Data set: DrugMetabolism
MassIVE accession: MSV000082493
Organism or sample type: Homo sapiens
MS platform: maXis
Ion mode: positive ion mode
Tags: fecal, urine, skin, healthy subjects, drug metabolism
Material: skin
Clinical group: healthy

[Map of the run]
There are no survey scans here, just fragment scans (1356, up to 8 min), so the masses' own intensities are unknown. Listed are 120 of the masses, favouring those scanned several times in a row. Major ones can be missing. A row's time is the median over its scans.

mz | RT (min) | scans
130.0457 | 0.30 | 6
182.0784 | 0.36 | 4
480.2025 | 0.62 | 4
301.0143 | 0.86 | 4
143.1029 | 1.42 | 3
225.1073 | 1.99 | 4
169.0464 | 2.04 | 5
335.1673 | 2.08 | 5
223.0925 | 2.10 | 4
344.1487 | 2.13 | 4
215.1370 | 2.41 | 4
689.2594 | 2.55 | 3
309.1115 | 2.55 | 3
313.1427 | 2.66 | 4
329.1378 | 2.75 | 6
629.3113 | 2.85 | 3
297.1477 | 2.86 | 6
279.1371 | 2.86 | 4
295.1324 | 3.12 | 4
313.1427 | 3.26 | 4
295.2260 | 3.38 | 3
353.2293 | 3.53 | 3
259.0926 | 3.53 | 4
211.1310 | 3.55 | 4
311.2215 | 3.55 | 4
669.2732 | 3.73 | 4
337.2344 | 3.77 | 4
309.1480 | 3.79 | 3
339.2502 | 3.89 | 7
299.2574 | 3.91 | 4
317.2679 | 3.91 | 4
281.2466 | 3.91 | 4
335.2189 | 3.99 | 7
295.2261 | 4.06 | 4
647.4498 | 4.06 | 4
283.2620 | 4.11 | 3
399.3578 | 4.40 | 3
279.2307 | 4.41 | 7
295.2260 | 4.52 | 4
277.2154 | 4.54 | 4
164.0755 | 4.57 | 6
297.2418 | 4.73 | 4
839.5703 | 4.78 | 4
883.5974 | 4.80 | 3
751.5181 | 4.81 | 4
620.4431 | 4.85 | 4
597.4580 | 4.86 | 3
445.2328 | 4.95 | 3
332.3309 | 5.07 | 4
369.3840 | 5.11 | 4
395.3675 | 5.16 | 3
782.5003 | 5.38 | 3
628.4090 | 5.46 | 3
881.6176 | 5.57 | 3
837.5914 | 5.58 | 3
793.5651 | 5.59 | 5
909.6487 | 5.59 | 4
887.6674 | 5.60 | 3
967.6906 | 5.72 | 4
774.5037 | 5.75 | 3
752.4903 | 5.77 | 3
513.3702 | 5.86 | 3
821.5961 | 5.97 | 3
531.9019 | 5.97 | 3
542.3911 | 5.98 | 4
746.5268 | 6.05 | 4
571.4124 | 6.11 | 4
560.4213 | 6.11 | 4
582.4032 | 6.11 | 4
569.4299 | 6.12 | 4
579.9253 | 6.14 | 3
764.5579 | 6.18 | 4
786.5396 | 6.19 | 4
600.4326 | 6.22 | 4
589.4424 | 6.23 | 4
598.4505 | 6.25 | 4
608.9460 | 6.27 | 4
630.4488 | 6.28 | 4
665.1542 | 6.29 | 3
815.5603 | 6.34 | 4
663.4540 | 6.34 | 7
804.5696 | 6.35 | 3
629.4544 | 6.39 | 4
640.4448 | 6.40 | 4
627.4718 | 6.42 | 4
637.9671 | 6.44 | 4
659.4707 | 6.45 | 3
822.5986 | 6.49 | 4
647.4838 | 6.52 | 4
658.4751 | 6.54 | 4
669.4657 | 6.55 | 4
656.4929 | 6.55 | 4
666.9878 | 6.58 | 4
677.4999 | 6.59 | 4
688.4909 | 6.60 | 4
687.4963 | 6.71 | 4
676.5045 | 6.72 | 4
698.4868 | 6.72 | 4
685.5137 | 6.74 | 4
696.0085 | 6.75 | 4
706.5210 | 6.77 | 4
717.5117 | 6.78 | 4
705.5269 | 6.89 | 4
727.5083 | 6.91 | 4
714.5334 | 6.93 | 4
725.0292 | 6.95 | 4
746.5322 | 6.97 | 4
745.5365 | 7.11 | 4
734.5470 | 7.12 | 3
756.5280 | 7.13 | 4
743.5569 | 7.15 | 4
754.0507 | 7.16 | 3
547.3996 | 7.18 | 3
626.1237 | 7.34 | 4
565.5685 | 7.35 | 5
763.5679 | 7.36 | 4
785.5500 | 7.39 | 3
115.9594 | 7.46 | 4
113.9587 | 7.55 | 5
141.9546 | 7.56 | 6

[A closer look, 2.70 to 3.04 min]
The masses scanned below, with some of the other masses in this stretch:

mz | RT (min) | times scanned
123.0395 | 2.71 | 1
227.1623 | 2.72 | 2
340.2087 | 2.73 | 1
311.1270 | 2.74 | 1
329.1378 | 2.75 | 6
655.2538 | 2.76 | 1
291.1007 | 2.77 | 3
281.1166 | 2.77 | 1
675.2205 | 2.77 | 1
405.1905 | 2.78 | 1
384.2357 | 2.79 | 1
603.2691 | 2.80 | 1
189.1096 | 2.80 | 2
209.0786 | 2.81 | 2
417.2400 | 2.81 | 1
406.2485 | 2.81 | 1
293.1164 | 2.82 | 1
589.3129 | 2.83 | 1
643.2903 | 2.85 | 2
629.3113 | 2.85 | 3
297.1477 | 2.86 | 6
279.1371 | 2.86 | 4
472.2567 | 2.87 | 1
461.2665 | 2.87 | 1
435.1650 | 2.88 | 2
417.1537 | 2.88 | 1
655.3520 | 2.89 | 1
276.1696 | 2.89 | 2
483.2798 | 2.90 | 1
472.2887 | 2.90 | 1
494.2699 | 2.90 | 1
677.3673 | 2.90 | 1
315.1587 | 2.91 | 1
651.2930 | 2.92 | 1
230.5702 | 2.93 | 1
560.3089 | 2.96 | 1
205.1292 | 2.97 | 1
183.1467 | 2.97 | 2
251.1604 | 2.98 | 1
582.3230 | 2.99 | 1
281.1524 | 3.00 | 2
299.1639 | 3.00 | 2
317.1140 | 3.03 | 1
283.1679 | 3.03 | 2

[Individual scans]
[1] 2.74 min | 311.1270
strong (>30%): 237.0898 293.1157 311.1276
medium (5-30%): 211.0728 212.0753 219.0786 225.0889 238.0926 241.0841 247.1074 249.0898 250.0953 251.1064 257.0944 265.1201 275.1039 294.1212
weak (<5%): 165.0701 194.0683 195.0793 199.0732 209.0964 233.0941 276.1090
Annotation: Fragments: 293.1157 C19H17O3+, 237.0898 C16H13O2+, 225.0889 C15H13O2+, 211.0728 C14H11O2+. C19H19O4+; most likely C19H18O4 as [M+H]+. No structure assigned.
Candidates for C19H18O4 [M+H]+, with the chance of each:
  0.17 O=C1CCc2ccc(O)c(c2)-c2cc(ccc2O)CCC2OC12
  0.07 O=C1C=CCCc2ccc(O)c(c2)-c2cc(ccc2O)CC1O
  0.05 O=C1Cc2ccc(O)c(c2)-c2cc(ccc2O)CCCC2OC12
  0.03 O=C1C=CC(O)Cc2ccc(O)c(c2)-c2cc(ccc2O)CC1
  0.68 not listed

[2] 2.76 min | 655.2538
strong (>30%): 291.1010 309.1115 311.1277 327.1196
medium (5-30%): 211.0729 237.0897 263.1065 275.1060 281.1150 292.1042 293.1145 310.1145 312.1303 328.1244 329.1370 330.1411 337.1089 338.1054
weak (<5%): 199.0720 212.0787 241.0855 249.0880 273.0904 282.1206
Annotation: Assigned ions: 311.1277 C19H19O4+, 309.1115 C19H17O4+, 291.1010 C19H15O3+. Tentative composition C38H39O10+.

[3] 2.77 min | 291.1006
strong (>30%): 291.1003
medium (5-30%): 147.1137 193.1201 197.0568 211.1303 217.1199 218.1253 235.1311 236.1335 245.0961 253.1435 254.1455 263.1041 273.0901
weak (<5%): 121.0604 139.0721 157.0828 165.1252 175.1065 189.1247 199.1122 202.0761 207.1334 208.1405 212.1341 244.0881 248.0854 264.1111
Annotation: Tentative composition C19H15O3+. This scan alone may not settle the call.

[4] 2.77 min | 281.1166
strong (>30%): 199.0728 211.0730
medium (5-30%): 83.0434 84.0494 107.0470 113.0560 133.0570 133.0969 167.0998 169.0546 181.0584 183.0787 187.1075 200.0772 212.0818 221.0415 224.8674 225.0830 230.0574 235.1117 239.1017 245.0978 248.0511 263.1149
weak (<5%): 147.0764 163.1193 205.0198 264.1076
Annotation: Tentative composition C18H17O3+.

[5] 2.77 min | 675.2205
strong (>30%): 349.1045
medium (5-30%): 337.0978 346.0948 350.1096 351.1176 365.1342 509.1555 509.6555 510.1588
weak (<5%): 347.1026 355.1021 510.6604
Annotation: Tentative composition C38H36NaO10+.

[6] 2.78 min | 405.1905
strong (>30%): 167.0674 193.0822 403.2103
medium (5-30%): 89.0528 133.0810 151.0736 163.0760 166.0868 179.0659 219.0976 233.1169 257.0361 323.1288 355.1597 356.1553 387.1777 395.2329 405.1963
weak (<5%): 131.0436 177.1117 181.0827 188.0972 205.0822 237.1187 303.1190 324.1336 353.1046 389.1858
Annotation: Fragments: 387.1777 C22H27O6+, 323.1288 C20H19O4+, 163.0760 C10H11O2+. Tentative composition C22H29O7+. Some main peaks are unassigned, so the spectrum may be mixed.

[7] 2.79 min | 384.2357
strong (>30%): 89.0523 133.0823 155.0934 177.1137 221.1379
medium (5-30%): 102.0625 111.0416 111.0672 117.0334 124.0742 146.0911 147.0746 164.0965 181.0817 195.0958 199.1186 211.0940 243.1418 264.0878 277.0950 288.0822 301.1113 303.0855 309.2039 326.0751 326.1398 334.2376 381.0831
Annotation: Composition C18H35NNaO6+; not identified further. This ion alone may not settle the call.

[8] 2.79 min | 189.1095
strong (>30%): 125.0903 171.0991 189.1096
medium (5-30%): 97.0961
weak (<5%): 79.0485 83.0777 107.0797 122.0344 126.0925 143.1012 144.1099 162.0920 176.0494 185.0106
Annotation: [M+H]+ of C9H16O4; best candidate, uncertain: Azelaic acid, O=C(O)CCCCCCCC(=O)O. Likely class: Fatty Acyls.
Candidates for C9H16O4 [M+H]+, with the chance of each:
  0.68 Azelaic acid, O=C(O)CCCCCCCC(=O)O
  0.32 not listed

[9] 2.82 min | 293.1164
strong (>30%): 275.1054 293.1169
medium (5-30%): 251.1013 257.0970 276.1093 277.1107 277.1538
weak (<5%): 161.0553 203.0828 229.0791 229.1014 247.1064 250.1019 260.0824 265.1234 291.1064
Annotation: Tentative composition C19H17O3+. Possibly formed in the source.

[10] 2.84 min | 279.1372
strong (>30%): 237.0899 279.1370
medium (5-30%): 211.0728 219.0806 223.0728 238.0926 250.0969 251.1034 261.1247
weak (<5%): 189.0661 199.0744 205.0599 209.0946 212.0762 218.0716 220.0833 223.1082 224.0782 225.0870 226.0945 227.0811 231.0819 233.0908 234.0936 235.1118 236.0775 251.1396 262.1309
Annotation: Peaks explained: 261.1247 C19H17O+, 237.0899 C16H13O2+, 211.0728 C14H11O2+. Tentative composition C19H19O2+.

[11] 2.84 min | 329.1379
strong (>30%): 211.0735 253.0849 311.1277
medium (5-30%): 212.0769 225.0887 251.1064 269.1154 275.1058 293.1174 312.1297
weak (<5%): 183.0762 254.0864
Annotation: Tentatively O=C1CCc2ccc(O)c(c2)-c2cc(ccc2O)CC(O)C(O)C1 or a related isomer (C19H20O5, [M+H]+).
Candidates for C19H20O5 [M+H]+, with the chance of each:
  0.34 O=C1CCc2ccc(O)c(c2)-c2cc(ccc2O)CC(O)C(O)C1
  0.05 Casuarinondiol, O=C1CCC(O)Cc2ccc(O)c(c2)-c2cc(ccc2O)CC1O
  0.61 not listed

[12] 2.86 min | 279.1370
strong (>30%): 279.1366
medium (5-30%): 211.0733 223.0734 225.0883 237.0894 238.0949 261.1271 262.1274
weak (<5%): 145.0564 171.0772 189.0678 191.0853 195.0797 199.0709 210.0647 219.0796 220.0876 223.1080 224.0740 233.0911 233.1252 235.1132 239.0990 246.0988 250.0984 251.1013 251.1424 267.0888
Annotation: Assigned ions: 261.1271 C19H17O+, 237.0894 C16H13O2+. Tentative composition C19H19O2+.

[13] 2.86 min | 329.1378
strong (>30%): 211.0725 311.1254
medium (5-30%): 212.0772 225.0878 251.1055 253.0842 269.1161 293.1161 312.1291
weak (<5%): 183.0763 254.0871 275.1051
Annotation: Peaks explained: 311.1254 C19H19O4+, 293.1161 C19H17O3+, 253.0842 C16H13O3+, 251.1055 C17H15O2+, 225.0878 C15H13O2+, 211.0725 C14H11O2+. Tentatively O=C1CCc2ccc(O)c(c2)-c2cc(ccc2O)CC(O)C(O)C1 or a related isomer (C19H20O5, [M+H]+).
Candidates for C19H20O5 [M+H]+, with the chance of each:
  0.34 O=C1CCc2ccc(O)c(c2)-c2cc(ccc2O)CC(O)C(O)C1
  0.05 Casuarinondiol, O=C1CCC(O)Cc2ccc(O)c(c2)-c2cc(ccc2O)CC1O
  0.61 not listed

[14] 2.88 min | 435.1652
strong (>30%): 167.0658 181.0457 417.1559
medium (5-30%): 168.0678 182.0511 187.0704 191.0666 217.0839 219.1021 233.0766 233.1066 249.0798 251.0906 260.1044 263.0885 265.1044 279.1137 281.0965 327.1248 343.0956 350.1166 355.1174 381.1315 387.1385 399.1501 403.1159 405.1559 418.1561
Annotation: Composition C22H27O9+; not identified further. This scan alone may not settle the call. Some main peaks are unassigned, so the spectrum may be mixed.

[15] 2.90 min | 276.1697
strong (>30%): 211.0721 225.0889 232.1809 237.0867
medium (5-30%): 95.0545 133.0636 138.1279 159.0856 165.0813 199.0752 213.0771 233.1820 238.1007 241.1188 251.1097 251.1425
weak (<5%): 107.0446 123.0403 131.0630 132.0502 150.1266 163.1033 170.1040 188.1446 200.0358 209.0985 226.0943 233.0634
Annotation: Composition C15H22N3O2+; not identified further. This scan alone may not settle the call. Some main peaks are unassigned, so the spectrum may be mixed.

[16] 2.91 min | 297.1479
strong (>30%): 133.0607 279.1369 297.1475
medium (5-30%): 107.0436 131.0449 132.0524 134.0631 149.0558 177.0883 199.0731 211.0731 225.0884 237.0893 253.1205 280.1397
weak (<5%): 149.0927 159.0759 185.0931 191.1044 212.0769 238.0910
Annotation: Tentative composition C19H21O3+. This scan alone may not settle the call.

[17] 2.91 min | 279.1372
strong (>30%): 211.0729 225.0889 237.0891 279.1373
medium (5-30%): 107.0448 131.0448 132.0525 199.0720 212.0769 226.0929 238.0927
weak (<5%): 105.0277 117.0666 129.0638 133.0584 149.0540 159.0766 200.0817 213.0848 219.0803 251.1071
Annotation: C19H19O2+; most likely C19H18O2 as [M+H]+. No structure assigned. This scan alone may not settle the call.

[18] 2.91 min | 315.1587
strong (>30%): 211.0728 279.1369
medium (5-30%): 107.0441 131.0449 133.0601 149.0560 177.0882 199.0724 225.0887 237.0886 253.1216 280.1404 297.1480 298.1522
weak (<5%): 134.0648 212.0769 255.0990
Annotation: Tentatively Oc1ccc2cc1Oc1ccc(cc1)CCC(O)CC(O)CC2 or a related isomer (C19H22O4, [M+H]+).
Candidates for C19H22O4 [M+H]+, with the chance of each:
  0.32 Oc1ccc2cc1Oc1ccc(cc1)CCC(O)CC(O)CC2
  0.04 Oc1ccc2cc1Oc1ccc(cc1)CCCCC(O)C(O)C2 (in silico)
  0.04 Oc1ccc2cc1Oc1ccc(cc1)C(O)CCCC(O)CC2
  0.03 Oc1ccc2cc1Oc1ccc(cc1)C(O)CC(O)CCCC2
  0.57 not listed

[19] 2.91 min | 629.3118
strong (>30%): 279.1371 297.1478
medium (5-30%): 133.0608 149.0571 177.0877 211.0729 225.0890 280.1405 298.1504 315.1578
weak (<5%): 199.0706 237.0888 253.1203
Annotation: Elutes with scan 18, and the two masses fit one molecule, C19H22O4, as [M+H]+ there and [2M+H]+ here. That would make the ion C38H45O8+.

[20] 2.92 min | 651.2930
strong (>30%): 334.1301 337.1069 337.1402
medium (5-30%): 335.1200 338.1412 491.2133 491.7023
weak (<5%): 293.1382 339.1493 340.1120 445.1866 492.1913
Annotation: Elutes with scan 18, and the two masses fit one molecule, C19H22O4, as [M+H]+ there and [2M+Na]+ here. The ion is then C38H44NaO8+.

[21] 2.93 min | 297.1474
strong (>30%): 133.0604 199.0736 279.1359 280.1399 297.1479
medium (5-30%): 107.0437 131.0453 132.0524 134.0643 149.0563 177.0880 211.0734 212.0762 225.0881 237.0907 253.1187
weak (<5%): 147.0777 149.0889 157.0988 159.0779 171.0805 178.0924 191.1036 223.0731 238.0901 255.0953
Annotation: Elutes with scan 18, and together they fit one molecule, C19H22O4, as [M+H]+ there and [M+H-H2O]+ here. So this ion is probably C19H21O3+.

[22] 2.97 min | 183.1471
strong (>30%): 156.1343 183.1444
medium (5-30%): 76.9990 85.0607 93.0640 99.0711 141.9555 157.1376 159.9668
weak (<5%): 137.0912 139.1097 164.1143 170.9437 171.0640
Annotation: Tentative composition C10H19N2O+. This scan alone may not settle the call. Some main peaks are unassigned, so the spectrum may be mixed.

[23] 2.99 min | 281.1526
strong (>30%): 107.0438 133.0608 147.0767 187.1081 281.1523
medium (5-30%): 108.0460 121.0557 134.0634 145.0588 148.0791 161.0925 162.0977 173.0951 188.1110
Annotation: Tentative composition C19H21O2+. This scan alone may not settle the call. Some main peaks are unassigned, so the spectrum may be mixed.

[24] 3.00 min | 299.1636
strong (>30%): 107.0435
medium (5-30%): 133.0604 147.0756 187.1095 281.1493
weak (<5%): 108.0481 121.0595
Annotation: Composition C19H23O3+; not identified further. This scan alone may not settle the call. Some main peaks are unassigned, so the spectrum may be mixed.

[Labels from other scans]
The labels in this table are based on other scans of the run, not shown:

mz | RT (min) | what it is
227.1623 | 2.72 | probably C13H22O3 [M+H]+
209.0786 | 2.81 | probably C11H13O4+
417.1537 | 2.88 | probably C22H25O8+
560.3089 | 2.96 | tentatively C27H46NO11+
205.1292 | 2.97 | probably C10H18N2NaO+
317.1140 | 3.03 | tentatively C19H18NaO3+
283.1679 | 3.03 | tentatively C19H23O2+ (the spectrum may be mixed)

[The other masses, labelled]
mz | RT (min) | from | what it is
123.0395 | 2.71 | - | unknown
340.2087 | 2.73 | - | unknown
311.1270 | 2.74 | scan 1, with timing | probably [M+H-H2O]+ of the molecule that gives 329.1378 (tentatively O=C1CCc2ccc(O)c(c2)-c2cc(ccc2O)CC(O)C(O)C1 or an isomer)
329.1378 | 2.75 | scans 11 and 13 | tentatively O=C1CCc2ccc(O)c(c2)-c2cc(ccc2O)CC(O)C(O)C1 or an isomer, C19H20O5 [M+H]+
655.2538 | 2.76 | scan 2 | tentatively C38H39O10+
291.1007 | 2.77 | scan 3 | tentatively C19H15O3+
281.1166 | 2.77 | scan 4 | tentatively C18H17O3+
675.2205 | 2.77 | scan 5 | tentatively C38H36NaO10+
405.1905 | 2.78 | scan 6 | tentatively C22H29O7+ (the spectrum may be mixed)
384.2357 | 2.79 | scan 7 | probably C18H35NNaO6+
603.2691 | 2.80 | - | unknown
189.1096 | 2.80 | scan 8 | tentatively Azelaic acid, C9H16O4 [M+H]+
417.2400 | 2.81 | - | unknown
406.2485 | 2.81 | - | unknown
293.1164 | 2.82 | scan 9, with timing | probably [M+H-2H2O]+ of the molecule that gives 329.1378 (tentatively O=C1CCc2ccc(O)c(c2)-c2cc(ccc2O)CC(O)C(O)C1 or an isomer)
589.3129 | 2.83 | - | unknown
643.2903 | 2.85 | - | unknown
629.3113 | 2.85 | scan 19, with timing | probably [2M+H]+ of the molecule that gives 315.1587 (tentatively Oc1ccc2cc1Oc1ccc(cc1)CCC(O)CC(O)CC2 or an isomer)
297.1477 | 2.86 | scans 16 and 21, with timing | probably [M+H-H2O]+ of the molecule that gives 315.1587 (tentatively Oc1ccc2cc1Oc1ccc(cc1)CCC(O)CC(O)CC2 or an isomer)
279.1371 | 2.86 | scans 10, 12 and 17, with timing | probably [M+H-2H2O]+ of the molecule that gives 315.1587 (tentatively Oc1ccc2cc1Oc1ccc(cc1)CCC(O)CC(O)CC2 or an isomer)
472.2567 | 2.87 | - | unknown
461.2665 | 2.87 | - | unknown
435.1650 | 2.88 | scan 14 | probably C22H27O9+ (the spectrum may be mixed)
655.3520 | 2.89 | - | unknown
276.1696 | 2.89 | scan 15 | probably C15H22N3O2+ (the spectrum may be mixed)
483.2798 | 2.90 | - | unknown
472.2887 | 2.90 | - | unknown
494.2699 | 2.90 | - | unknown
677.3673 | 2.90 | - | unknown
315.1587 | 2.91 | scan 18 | tentatively Oc1ccc2cc1Oc1ccc(cc1)CCC(O)CC(O)CC2 or an isomer, C19H22O4 [M+H]+
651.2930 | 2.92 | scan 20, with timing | probably [2M+Na]+ of the molecule that gives 315.1587 (tentatively Oc1ccc2cc1Oc1ccc(cc1)CCC(O)CC(O)CC2 or an isomer)
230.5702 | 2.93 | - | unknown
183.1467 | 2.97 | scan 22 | tentatively C10H19N2O+ (the spectrum may be mixed)
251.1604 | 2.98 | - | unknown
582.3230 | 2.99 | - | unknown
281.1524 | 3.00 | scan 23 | tentatively C19H21O2+ (the spectrum may be mixed)
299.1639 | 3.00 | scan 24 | probably C19H23O3+ (the spectrum may be mixed)

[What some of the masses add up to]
- At 2.75 min, 3 masses probably come from one molecule, tentatively O=C1CCc2ccc(O)c(c2)-c2cc(ccc2O)CC(O)C(O)C1 or an isomer (C19H20O5): 329.1378 [M+H]+, 311.1270 [M+H-H2O]+ and 293.1164 [M+H-2H2O]+.
- At 2.91 min, 5 masses probably come from one molecule, tentatively Oc1ccc2cc1Oc1ccc(cc1)CCC(O)CC(O)CC2 or an isomer (C19H22O4): 315.1587 [M+H]+, 297.1477 [M+H-H2O]+, 279.1371 [M+H-2H2O]+, 629.3113 [2M+H]+ and 651.2930 [2M+Na]+.